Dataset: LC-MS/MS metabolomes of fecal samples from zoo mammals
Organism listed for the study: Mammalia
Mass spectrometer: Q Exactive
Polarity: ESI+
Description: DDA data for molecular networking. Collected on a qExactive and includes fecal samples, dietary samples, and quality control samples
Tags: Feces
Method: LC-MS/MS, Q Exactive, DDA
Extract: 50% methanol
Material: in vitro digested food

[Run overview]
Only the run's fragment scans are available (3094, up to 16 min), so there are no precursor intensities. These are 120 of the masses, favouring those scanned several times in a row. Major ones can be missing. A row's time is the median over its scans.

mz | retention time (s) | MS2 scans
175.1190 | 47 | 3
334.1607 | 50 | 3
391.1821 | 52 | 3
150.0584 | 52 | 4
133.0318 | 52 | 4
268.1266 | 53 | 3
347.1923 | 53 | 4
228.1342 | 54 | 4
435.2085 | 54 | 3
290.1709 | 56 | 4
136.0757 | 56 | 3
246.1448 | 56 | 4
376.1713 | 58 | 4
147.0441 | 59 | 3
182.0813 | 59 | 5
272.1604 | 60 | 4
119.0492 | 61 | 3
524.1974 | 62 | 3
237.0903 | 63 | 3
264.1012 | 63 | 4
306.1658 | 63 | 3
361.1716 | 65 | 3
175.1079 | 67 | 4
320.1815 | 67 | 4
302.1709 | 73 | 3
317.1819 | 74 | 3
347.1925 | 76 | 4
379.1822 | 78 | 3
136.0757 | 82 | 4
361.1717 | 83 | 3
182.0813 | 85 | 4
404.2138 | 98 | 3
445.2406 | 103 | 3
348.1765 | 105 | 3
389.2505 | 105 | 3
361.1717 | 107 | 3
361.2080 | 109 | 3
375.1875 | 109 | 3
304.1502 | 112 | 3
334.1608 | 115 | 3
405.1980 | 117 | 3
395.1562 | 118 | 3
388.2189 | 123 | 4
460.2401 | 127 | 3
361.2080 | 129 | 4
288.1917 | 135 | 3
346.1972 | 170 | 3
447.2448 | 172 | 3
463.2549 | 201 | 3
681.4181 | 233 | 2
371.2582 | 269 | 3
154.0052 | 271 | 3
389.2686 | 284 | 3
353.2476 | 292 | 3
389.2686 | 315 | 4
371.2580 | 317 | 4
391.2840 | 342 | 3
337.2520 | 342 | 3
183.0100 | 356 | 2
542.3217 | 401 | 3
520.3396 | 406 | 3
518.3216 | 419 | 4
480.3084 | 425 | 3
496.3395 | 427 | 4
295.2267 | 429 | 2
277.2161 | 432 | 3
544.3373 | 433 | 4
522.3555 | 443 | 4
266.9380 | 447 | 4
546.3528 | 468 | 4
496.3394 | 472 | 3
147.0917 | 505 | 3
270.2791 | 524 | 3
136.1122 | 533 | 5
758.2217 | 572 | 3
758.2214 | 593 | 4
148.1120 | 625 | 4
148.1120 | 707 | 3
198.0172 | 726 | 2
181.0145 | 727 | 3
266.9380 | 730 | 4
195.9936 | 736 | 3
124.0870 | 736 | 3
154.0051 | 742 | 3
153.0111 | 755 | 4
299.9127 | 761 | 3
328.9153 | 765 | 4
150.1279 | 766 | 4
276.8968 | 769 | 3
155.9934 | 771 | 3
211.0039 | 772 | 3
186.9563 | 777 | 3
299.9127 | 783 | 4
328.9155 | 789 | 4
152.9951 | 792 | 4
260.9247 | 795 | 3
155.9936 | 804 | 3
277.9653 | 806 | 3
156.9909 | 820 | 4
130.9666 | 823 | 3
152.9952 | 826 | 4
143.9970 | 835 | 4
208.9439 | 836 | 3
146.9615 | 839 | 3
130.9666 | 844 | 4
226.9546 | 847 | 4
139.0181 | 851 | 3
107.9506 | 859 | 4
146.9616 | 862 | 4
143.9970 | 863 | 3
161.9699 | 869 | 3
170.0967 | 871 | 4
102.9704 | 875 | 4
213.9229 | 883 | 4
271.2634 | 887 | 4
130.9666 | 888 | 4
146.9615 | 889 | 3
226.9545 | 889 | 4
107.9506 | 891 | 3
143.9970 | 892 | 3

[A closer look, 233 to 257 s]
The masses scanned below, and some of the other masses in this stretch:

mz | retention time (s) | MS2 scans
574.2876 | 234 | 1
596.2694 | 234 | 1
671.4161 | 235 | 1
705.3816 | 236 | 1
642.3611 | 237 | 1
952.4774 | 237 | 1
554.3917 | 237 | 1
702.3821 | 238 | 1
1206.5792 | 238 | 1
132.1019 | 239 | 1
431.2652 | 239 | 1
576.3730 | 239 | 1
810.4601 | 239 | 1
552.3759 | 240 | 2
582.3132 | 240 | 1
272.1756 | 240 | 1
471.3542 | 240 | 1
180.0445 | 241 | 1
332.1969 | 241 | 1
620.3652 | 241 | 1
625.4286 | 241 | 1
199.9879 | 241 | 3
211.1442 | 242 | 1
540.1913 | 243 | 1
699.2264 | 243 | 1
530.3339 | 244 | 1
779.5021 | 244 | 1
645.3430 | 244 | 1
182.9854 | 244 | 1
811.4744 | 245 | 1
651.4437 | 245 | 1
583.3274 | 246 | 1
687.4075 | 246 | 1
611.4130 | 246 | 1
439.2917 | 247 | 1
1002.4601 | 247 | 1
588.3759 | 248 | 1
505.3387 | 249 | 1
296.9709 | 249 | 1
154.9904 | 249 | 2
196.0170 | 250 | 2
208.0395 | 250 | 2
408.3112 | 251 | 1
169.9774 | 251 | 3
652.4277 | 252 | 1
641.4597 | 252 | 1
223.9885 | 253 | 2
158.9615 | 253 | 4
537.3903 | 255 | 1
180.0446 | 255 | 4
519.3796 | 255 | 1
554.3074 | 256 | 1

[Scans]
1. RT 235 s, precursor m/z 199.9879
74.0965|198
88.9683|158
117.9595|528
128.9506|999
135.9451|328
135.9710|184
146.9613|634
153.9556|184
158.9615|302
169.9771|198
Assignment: Likely inorganic or metal-containing ion. Confidence 0.80.

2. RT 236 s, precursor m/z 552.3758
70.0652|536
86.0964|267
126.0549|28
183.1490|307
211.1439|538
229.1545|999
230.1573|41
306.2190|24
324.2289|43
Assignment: C28H50N5O6+; most likely C28H49N5O6 as [M+H]+. No structure assigned. Confidence 0.97. Class: Carboxylic acids and derivatives.
Peaks: 70.0652 = C4H8N+; 86.0964 = C5H12N+; 183.1490 = C10H19N2O+; 211.1439 = C11H19N2O2+; 229.1545 = C11H21N2O3+; 324.2289 = C17H30N3O3+
Ranked candidates for C28H49N5O6 [M+H]+: 0.33 CC(C)CC(N)C(=O)N1CCCC1C(=O)NC(CC(C)C)C(=O)N1CCCC1C(=O)NC(CC(C)C)C(=O)O; 0.10 CCC(C)C(N)C(=O)N1CCCC1C(=O)NC(C(=O)N1CCCC1C(=O)NC(C(=O)O)C(C)CC)C(C)CC (in silico); 0.57 not listed

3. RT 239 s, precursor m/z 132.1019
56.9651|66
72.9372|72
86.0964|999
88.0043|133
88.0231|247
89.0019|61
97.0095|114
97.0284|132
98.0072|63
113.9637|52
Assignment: C6H14NO2+; most likely C6H13NO2 as [M+H]+. No structure assigned. Confidence 0.96. Class: Carboxylic acids and derivatives.
Peaks: 86.0964 = C5H12N+
Ranked candidates for C6H13NO2 [M+H]+: 0.49 Leucine, CC(C)CC(N)C(=O)O; 0.08 Isoleucine, CCC(C)C(N)C(=O)O; 0.03 Norleucine, CCCCC(N)C(=O)O; 0.40 not listed

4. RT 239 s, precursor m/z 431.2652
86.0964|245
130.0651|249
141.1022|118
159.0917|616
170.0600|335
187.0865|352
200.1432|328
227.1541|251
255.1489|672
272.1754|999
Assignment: Tentatively CCC(C)C(NC(=O)C(N)Cc1c[nH]c2ccccc12)C(=O)NC(CC(C)C)C(=O)O or a related isomer (C23H34N4O4, [M+H]+). Confidence 0.53.
Peaks: 86.0964 = C5H12N+; 130.0651 = C9H8N+; 141.1022 = C7H13N2O+; 159.0917 = C10H11N2+; 170.0600 = C11H8NO+; 187.0865 = C11H11N2O+; 200.1432 = C14H18N+; 227.1541 = C15H19N2+; 255.1489 = C16H19N2O+; 272.1754 = C16H22N3O+
Ranked candidates for C23H34N4O4 [M+H]+: 0.13 CCC(C)C(NC(=O)C(N)Cc1c[nH]c2ccccc12)C(=O)NC(CC(C)C)C(=O)O; 0.11 CCC(C)C(NC(=O)C(CC(C)C)NC(=O)C(N)Cc1c[nH]c2ccccc12)C(=O)O; 0.09 CCC(C)C(NC(=O)C(NC(=O)C(N)Cc1c[nH]c2ccccc12)C(C)CC)C(=O)O; 0.09 CC(C)CC(NC(=O)C(CC(C)C)NC(=O)C(N)Cc1c[nH]c2ccccc12)C(=O)O; 0.58 not listed

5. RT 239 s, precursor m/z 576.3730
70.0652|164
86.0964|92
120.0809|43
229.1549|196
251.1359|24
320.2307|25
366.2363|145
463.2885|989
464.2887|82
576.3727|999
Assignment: Ion formula probably C28H51N5NaO6+. Confidence 0.74.
Peaks: 70.0652 = C4H8N+; 86.0964 = C5H12N+; 120.0809 = C8H10N+; 229.1549 = C11H21N2O3+; 366.2363 = C17H33N3NaO4+; 463.2885 = C22H40N4NaO5+; 576.3727 = C28H51N5NaO6+ precursor

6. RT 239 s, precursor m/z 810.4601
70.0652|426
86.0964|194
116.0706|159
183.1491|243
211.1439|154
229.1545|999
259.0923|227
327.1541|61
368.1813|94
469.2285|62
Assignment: Ion formula probably C38H64N7O12+. Confidence 0.54.
Peaks: 70.0652 = C4H8N+; 86.0964 = C5H12N+; 116.0706 = C5H10NO2+; 183.1491 = C10H19N2O+; 211.1439 = C11H19N2O2+; 229.1545 = C11H21N2O3+; 259.0923 = C10H15N2O6+; 327.1541 = C15H23N2O6+; 368.1813 = C17H26N3O6+

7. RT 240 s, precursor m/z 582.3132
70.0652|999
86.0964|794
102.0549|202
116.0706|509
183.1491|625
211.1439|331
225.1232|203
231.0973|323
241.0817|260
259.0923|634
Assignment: C27H44N5O9+; most likely C27H43N5O9 as [M+H]+. No structure assigned. Confidence 0.99. Class: Carboxylic acids and derivatives.
Peaks: 70.0652 = C4H8N+; 86.0964 = C5H12N+; 102.0549 = C4H8NO2+; 116.0706 = C5H10NO2+; 183.1491 = C10H19N2O+; 211.1439 = C11H19N2O2+; 225.1232 = C11H17N2O3+; 231.0973 = C9H15N2O5+; 241.0817 = C10H13N2O5+; 259.0923 = C10H15N2O6+

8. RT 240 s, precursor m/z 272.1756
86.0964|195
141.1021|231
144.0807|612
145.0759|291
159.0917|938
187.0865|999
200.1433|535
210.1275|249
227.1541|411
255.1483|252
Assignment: The ion is C16H22N3O+. Confidence 0.94.
Peaks: 86.0964 = C5H12N+; 141.1021 = C7H13N2O+; 144.0807 = C10H10N+; 145.0759 = C9H9N2+; 159.0917 = C10H11N2+; 187.0865 = C11H11N2O+; 200.1433 = C14H18N+; 210.1275 = C15H16N+; 227.1541 = C15H19N2+; 255.1483 = C16H19N2O+

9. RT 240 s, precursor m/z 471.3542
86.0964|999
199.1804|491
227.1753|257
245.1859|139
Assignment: The ion is C24H47N4O5+. Confidence 1.00.
Peaks: 86.0964 = C5H12N+; 199.1804 = C11H23N2O+; 227.1753 = C12H23N2O2+; 245.1859 = C12H25N2O3+

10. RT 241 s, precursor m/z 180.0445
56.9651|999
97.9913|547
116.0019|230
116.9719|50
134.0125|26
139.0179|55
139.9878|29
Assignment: Reads as calcium adduct ion (CaC6H10N3O+). Confidence 0.94.

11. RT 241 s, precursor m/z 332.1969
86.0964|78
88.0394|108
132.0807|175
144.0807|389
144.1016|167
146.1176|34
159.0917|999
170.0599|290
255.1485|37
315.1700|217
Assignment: Likely COC(=O)C(CC(C)C)NC(=O)C(N)Cc1c[nH]c2ccccc12 or a close isomer (C18H25N3O3, [M+H]+). Confidence 0.74. Class: Carboxylic acids and derivatives.
Peaks: 86.0964 = C5H12N+; 88.0394 = C3H6NO2+; 132.0807 = C9H10N+; 144.0807 = C10H10N+; 144.1016 = C7H14NO2+; 159.0917 = C10H11N2+; 170.0599 = C11H8NO+; 315.1700 = C18H23N2O3+

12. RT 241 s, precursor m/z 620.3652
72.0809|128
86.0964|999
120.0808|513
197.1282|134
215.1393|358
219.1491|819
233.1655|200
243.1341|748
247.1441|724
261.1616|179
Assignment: C31H50N5O8+; most likely C31H49N5O8 as [M+H]+. No structure assigned. Confidence 0.99.
Peaks: 72.0809 = C4H10N+; 86.0964 = C5H12N+; 120.0808 = C8H10N+; 197.1282 = C10H17N2O2+; 215.1393 = C10H19N2O3+; 219.1491 = C13H19N2O+; 233.1655 = C14H21N2O+; 243.1341 = C11H19N2O4+; 247.1441 = C14H19N2O2+
Ranked candidates for C31H49N5O8 [M+H]+: 0.10 CCC(C)C(NC(=O)C(CCC(=O)O)NC(=O)C(NC(=O)C(NC(=O)C(N)Cc1ccccc1)C(C)C)C(C)CC)C(=O)O (in silico); 0.90 not listed

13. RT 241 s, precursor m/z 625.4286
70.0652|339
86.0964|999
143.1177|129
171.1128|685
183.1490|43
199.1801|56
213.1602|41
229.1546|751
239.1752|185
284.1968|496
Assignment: C31H57N6O7+; most likely C31H56N6O7 as [M+H]+. No structure assigned. Confidence 0.97.
Peaks: 70.0652 = C4H8N+; 86.0964 = C5H12N+; 143.1177 = C7H15N2O+; 171.1128 = C8H15N2O2+; 183.1490 = C10H19N2O+; 199.1801 = C11H23N2O+; 213.1602 = C11H21N2O2+; 229.1546 = C11H21N2O3+; 239.1752 = C13H23N2O2+; 284.1968 = C14H26N3O3+

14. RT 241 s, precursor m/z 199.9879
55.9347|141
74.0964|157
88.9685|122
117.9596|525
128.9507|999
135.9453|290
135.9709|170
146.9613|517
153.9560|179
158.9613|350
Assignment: Likely inorganic or metal-containing ion. Confidence 0.80.

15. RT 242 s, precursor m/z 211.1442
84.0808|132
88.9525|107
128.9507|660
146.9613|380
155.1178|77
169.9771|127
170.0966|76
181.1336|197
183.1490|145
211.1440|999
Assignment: Ion formula probably C11H19N2O2+. This ion alone may not settle the call.

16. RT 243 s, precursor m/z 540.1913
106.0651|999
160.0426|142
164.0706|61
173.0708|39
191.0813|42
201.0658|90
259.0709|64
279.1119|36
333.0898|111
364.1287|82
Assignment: C26H30N5O6S+; most likely C26H29N5O6S as [M+H]+. No structure assigned. Confidence 0.97. Class: Peptidomimetics.
Peaks: 106.0651 = C7H8N+; 160.0426 = C6H10NO2S+; 164.0706 = C9H10NO2+; 191.0813 = C10H11N2O2+; 333.0898 = C16H17N2O4S+

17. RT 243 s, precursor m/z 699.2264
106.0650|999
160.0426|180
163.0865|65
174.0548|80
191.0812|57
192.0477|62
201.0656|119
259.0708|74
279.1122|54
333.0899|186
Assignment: The ion is C32H39N6O8S2+. Confidence 0.99. Class: Peptidomimetics.
Peaks: 106.0650 = C7H8N+; 160.0426 = C6H10NO2S+; 163.0865 = C9H11N2O+; 174.0548 = C10H8NO2+; 191.0812 = C10H11N2O2+; 192.0477 = C10H10NOS+

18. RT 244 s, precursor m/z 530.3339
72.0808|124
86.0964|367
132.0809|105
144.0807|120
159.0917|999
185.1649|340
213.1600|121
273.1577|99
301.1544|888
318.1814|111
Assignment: C28H44N5O5+; most likely C28H43N5O5 as [M+H]+. No structure assigned. Confidence 0.98. Class: Polypeptides.
Peaks: 72.0808 = C4H10N+; 86.0964 = C5H12N+; 132.0809 = C9H10N+; 144.0807 = C10H10N+; 159.0917 = C10H11N2+; 185.1649 = C10H21N2O+; 213.1600 = C11H21N2O2+; 301.1544 = C17H21N2O3+; 318.1814 = C17H24N3O3+

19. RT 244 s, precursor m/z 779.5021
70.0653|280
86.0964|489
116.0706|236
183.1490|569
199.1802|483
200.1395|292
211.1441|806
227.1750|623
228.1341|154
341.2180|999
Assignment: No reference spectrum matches. Formula: undetermined. Fragments with one fitting formula: 116.0706 C5H10NO2+, 86.0964 C5H12N+, 70.0653 C4H8N+.

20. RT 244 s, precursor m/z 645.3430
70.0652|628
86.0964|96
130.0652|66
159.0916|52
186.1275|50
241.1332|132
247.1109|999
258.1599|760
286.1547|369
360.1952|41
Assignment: C32H49N6O6S+; most likely C32H48N6O6S as [M+H]+. No structure assigned. Confidence 0.98. Class: Polypeptides.
Peaks: 70.0652 = C4H8N+; 86.0964 = C5H12N+; 130.0652 = C9H8N+; 159.0916 = C10H11N2+; 186.1275 = C13H16N+; 258.1599 = C15H20N3O+

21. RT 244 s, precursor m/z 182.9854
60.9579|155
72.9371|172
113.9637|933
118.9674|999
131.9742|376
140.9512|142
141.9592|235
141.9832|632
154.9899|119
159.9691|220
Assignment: Likely inorganic or metal-containing ion. Confidence 0.80.

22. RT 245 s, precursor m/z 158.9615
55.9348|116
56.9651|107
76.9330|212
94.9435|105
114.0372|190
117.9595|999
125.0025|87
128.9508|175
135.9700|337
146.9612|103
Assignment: Likely salt cluster ion. Confidence 0.80.

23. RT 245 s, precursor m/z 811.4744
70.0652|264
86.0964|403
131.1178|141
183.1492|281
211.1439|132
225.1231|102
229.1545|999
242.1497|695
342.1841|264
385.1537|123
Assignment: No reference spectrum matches. Formula: undetermined. Fragments with one fitting formula: 131.1178 C6H15N2O+, 86.0964 C5H12N+, 70.0652 C4H8N+.

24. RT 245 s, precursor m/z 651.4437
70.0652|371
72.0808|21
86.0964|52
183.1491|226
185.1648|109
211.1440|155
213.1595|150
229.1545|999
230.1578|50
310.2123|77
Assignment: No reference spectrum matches. Formula: undetermined. Fragments with one fitting formula: 86.0964 C5H12N+, 70.0652 C4H8N+.

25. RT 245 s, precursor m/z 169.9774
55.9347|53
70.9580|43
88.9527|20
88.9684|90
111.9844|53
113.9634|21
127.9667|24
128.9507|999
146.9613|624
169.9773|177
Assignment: Likely inorganic or metal-containing ion. Confidence 0.80.

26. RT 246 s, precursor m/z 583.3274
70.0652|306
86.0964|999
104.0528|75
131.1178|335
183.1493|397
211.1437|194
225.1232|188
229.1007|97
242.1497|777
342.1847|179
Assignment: Ion formula probably C27H47N6O6S+. Confidence 0.56.
Peaks: 70.0652 = C4H8N+; 86.0964 = C5H12N+; 104.0528 = C4H10NS+; 131.1178 = C6H15N2O+; 183.1493 = C10H19N2O+; 211.1437 = C11H19N2O2+; 225.1232 = C11H17N2O3+; 242.1497 = C11H20N3O3+

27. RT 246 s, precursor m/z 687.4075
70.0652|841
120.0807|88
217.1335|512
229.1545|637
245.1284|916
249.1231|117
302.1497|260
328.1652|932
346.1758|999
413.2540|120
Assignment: C35H55N6O8+; most likely C35H54N6O8 as [M+H]+. No structure assigned. Confidence 0.79.
Peaks: 70.0652 = C4H8N+; 120.0807 = C8H10N+; 217.1335 = C13H17N2O+; 229.1545 = C11H21N2O3+; 245.1284 = C14H17N2O2+; 249.1231 = C13H17N2O3+; 302.1497 = C16H20N3O3+; 328.1652 = C18H22N3O3+; 346.1758 = C18H24N3O4+
Ranked candidates for C35H54N6O8 [M+H]+: 0.10 CCC(C)C(NC(=O)C1CCCN1C(=O)C(N)C(C)O)C(=O)NC(Cc1ccccc1)C(=O)N1CCCC1C(=O)NC(CC(C)C)C(=O)O (in silico); 0.90 not listed

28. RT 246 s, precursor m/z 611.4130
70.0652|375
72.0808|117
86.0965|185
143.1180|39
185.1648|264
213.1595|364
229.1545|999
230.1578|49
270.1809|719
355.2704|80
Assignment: Ion formula probably C30H55N6O7+. Confidence 0.66.
Peaks: 70.0652 = C4H8N+; 72.0808 = C4H10N+; 86.0965 = C5H12N+; 185.1648 = C10H21N2O+; 213.1595 = C11H21N2O2+; 229.1545 = C11H21N2O3+; 270.1809 = C13H24N3O3+; 355.2704 = C18H35N4O3+

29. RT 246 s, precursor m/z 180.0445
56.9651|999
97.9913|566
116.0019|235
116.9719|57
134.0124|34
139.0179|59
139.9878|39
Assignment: Reads as calcium adduct ion (CaC6H10N3O+). Confidence 0.94.

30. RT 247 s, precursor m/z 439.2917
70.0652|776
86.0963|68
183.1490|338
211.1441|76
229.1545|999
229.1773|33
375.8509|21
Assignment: C22H39N4O5+; most likely C22H38N4O5 as [M+H]+. No structure assigned. Confidence 0.96. Class: Polypeptides.
Peaks: 70.0652 = C4H8N+; 86.0963 = C5H12N+; 183.1490 = C10H19N2O+; 211.1441 = C11H19N2O2+; 229.1545 = C11H21N2O3+
Ranked candidates for C22H38N4O5 [M+H]+: 0.04 CC(C)CC(N)C(=O)N1CCCC1C(=O)N1CCCC1C(=O)NC(CC(C)C)C(=O)O; 0.04 CCC(C)C(NC(=O)C1CCCN1C(=O)C1CCCN1C(=O)C(N)CC(C)C)C(=O)O (in silico); 0.03 CCC(C)C(N)C(=O)N1CCCC1C(=O)N1CCCC1C(=O)NC(C(=O)O)C(C)CC (in silico); 0.03 CCC(C)C(N)C(=O)N1CCCC1C(=O)N1CCCC1C(=O)NC(CC(C)C)C(=O)O (in silico); 0.86 not listed

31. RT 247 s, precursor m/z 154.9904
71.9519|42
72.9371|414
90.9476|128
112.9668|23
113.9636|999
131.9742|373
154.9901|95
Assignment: Likely inorganic or metal-containing ion. Confidence 0.80.

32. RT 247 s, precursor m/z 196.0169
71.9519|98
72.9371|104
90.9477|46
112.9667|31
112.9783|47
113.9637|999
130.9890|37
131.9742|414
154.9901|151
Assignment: Likely inorganic or metal-containing ion. Confidence 0.80.

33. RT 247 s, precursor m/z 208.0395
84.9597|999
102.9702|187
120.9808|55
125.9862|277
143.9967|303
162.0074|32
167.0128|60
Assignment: Reads as calcium adduct ion (CaC7H10N3O2+). Confidence 0.80.

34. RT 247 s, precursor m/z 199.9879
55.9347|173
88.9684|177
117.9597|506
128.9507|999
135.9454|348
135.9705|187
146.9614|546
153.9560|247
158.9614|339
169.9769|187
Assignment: Likely inorganic or metal-containing ion. Confidence 0.80.

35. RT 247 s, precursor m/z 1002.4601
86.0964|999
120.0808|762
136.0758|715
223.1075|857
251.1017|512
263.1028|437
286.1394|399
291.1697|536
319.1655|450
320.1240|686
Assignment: Ion formula probably C46H68N9O14S+. Confidence 0.59.
Peaks: 86.0964 = C5H12N+; 120.0808 = C8H10N+; 136.0758 = C8H10NO+; 251.1017 = C12H15N2O4+; 291.1697 = C16H23N2O3+

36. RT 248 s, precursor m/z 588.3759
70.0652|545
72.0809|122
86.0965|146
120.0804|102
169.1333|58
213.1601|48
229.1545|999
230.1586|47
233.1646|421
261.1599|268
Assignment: The ion is C31H50N5O6+. Confidence 0.99.
Peaks: 70.0652 = C4H8N+; 72.0809 = C4H10N+; 86.0965 = C5H12N+; 120.0804 = C8H10N+; 169.1333 = C9H17N2O+; 213.1601 = C11H21N2O2+; 229.1545 = C11H21N2O3+; 233.1646 = C14H21N2O+; 261.1599 = C15H21N2O2+

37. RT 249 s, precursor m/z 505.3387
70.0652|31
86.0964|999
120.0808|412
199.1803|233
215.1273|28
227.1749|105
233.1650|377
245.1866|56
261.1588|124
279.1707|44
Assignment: Tentatively CC(C)CC(N)C(=O)NC(CC(C)C)C(=O)NC(CC(C)C)C(=O)NC(Cc1ccccc1)C(=O)O or a related isomer (C27H44N4O5, [M+H]+). Confidence 0.52. Class: Polypeptides.
Peaks: 86.0964 = C5H12N+; 120.0808 = C8H10N+; 199.1803 = C11H23N2O+; 227.1749 = C12H23N2O2+; 233.1650 = C14H21N2O+; 245.1866 = C12H25N2O3+; 261.1588 = C15H21N2O2+; 279.1707 = C15H23N2O3+
Ranked candidates for C27H44N4O5 [M+H]+: 0.16 CC(C)CC(N)C(=O)NC(CC(C)C)C(=O)NC(CC(C)C)C(=O)NC(Cc1ccccc1)C(=O)O; 0.06 CCC(C)C(N)C(=O)NC(C(=O)NC(C(=O)NC(Cc1ccccc1)C(=O)O)C(C)CC)C(C)CC; 0.78 not listed

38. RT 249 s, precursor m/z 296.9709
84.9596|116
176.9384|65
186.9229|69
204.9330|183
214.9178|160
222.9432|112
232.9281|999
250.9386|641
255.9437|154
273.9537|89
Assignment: Likely inorganic or metal-containing ion. Confidence 0.80.

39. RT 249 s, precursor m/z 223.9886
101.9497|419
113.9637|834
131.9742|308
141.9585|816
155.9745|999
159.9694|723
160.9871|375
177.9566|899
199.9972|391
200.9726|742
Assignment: Likely inorganic or metal-containing ion. Confidence 0.80.

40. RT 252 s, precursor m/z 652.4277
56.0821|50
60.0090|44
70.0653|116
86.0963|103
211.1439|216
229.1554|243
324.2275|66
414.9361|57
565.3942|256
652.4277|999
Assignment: Ion formula probably C33H58N5O8+. Confidence 0.66.
Peaks: 60.0090 = CH2NO2+; 70.0653 = C4H8N+; 86.0963 = C5H12N+; 211.1439 = C11H19N2O2+; 229.1554 = C11H21N2O3+; 324.2275 = C17H30N3O3+; 565.3942 = C30H53N4O6+; 652.4277 = C33H58N5O8+ precursor

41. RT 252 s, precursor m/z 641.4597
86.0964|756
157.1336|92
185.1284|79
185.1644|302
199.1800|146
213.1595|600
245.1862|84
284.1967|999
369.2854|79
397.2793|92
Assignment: Tentatively CCC(C)C(N)C(=O)NC(C(=O)NC(C)C(=O)NC(C(=O)NC(CC(C)C)C(=O)NC(C(=O)O)C(C)CC)C(C)CC)C(C)C or a related isomer (C32H60N6O7, [M+H]+). Confidence 0.52. Class: Carboxylic acids and derivatives.
Peaks: 86.0964 = C5H12N+; 157.1336 = C8H17N2O+; 185.1284 = C9H17N2O2+; 185.1644 = C10H21N2O+; 199.1800 = C11H23N2O+; 213.1595 = C11H21N2O2+; 245.1862 = C12H25N2O3+; 284.1967 = C14H26N3O3+; 369.2854 = C19H37N4O3+

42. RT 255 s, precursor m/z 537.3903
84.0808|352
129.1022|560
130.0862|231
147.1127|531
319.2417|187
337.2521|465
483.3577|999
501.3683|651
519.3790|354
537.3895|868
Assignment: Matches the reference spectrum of Lys-CA. Formula C30H52N2O6, ion [M+H]+, structure CC(CCC(=O)NC(CCCCN)C(=O)O)C1CCC2C3C(O)CC4CC(O)CCC4(C)C3CC(O)C12C.
Peaks: 84.0808 = C5H10N+; 129.1022 = C6H13N2O+; 130.0862 = C6H12NO2+ (*C(CCCCN)C(=O)O); 147.1127 = C6H15N2O2+ (*NC(CCCCN)C(=O)O); 483.3577 = C30H47N2O3+; 501.3683 = C30H49N2O4+; 519.3790 = C30H51N2O5+; 537.3895 = C30H53N2O6+ precursor

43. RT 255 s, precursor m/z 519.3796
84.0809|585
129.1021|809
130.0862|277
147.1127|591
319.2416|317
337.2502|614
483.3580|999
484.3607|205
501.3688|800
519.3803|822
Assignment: Elutes with scan 42, and the two masses fit one molecule, C30H52N2O6, as [M+H]+ there and [M+H-H2O]+ here. The ion is then C30H51N2O5+.
Peaks: 84.0809 = C5H10N+; 129.1021 = C6H13N2O+; 130.0862 = C6H12NO2+; 147.1127 = C6H15N2O2+; 483.3580 = C30H47N2O3+; 501.3688 = C30H49N2O4+; 519.3803 = C30H51N2O5+ precursor

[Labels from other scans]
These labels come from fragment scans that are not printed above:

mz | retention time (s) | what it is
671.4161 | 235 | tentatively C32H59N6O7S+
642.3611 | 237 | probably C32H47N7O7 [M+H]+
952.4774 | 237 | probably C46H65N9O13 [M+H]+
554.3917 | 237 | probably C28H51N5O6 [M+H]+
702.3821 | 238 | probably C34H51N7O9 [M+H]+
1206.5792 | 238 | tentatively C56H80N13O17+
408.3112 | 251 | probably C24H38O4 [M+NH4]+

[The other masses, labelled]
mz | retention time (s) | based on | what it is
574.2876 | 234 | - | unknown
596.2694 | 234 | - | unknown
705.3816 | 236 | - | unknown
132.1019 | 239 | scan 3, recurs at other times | probably C6H13NO2 [M+H]+ (perhaps background, or a peak's tail)
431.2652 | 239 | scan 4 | tentatively CCC(C)C(NC(=O)C(N)Cc1c[nH]c2ccccc12)C(=O)NC(CC(C)C)C(=O)O or an isomer, C23H34N4O4 [M+H]+
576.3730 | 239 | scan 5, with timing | probably [M+Na]+ of the molecule that gives 554.3917 (C28H51N5O6)
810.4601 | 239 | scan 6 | tentatively C38H64N7O12+
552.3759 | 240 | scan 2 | probably C28H49N5O6 [M+H]+
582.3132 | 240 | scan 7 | probably C27H43N5O9 [M+H]+
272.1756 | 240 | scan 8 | C16H22N3O+
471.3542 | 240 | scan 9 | C24H47N4O5+
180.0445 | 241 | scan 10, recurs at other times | probably a calcium adduct ion (perhaps background, or a peak's tail)
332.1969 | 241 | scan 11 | likely COC(=O)C(CC(C)C)NC(=O)C(N)Cc1c[nH]c2ccccc12 or an isomer, C18H25N3O3 [M+H]+
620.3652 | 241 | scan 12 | probably C31H49N5O8 [M+H]+
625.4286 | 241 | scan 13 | probably C31H56N6O7 [M+H]+
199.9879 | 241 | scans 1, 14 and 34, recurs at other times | probably an inorganic or metal-containing ion (perhaps background, or a peak's tail)
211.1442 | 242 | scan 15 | tentatively C11H19N2O2+
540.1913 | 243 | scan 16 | probably C26H29N5O6S [M+H]+
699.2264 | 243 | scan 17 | C32H39N6O8S2+
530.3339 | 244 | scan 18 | probably C28H43N5O5 [M+H]+
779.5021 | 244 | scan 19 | unknown
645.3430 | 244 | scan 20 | probably C32H48N6O6S [M+H]+
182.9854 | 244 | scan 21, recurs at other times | probably an inorganic or metal-containing ion (perhaps background, or a peak's tail)
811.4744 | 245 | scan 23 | unknown
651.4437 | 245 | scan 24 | unknown
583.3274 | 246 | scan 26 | tentatively C27H47N6O6S+
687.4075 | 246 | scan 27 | probably C35H54N6O8 [M+H]+
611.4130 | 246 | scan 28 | tentatively C30H55N6O7+
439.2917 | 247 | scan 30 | probably C22H38N4O5 [M+H]+
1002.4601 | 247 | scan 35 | tentatively C46H68N9O14S+
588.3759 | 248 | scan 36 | C31H50N5O6+
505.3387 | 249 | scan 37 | tentatively CC(C)CC(N)C(=O)NC(CC(C)C)C(=O)NC(CC(C)C)C(=O)NC(Cc1ccccc1)C(=O)O or an isomer, C27H44N4O5 [M+H]+
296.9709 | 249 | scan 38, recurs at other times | probably an inorganic or metal-containing ion (perhaps background, or a peak's tail)
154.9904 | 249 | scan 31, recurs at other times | probably an inorganic or metal-containing ion (perhaps background, or a peak's tail)
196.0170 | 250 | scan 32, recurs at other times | probably an inorganic or metal-containing ion (perhaps background, or a peak's tail)
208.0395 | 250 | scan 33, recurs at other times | probably a calcium adduct ion (perhaps background, or a peak's tail)
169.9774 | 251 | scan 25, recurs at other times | probably an inorganic or metal-containing ion (perhaps background, or a peak's tail)
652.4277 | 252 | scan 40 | tentatively C33H58N5O8+
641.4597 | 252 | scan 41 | tentatively CCC(C)C(N)C(=O)NC(C(=O)NC(C)C(=O)NC(C(=O)NC(CC(C)C)C(=O)NC(C(=O)O)C(C)CC)C(C)CC)C(C)C or an isomer, C32H60N6O7 [M+H]+
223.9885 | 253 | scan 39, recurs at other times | probably an inorganic or metal-containing ion (perhaps background, or a peak's tail)
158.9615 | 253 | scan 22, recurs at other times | probably a salt cluster ion (perhaps background, or a peak's tail)
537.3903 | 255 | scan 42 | putatively Lys-CA, C30H52N2O6 [M+H]+
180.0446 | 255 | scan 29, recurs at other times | probably a calcium adduct ion (perhaps background, or a peak's tail)
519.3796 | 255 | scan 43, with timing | probably [M+H-H2O]+ of the molecule that gives 537.3903 (putatively Lys-CA)
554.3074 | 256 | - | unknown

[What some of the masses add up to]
- At 237 s, 2 masses probably come from one molecule, C28H51N5O6: 554.3917 [M+H]+ and 576.3730 [M+Na]+.
- At 255 s, 2 masses probably come from one molecule, putatively Lys-CA (C30H52N2O6): 537.3903 [M+H]+ and 519.3796 [M+H-H2O]+.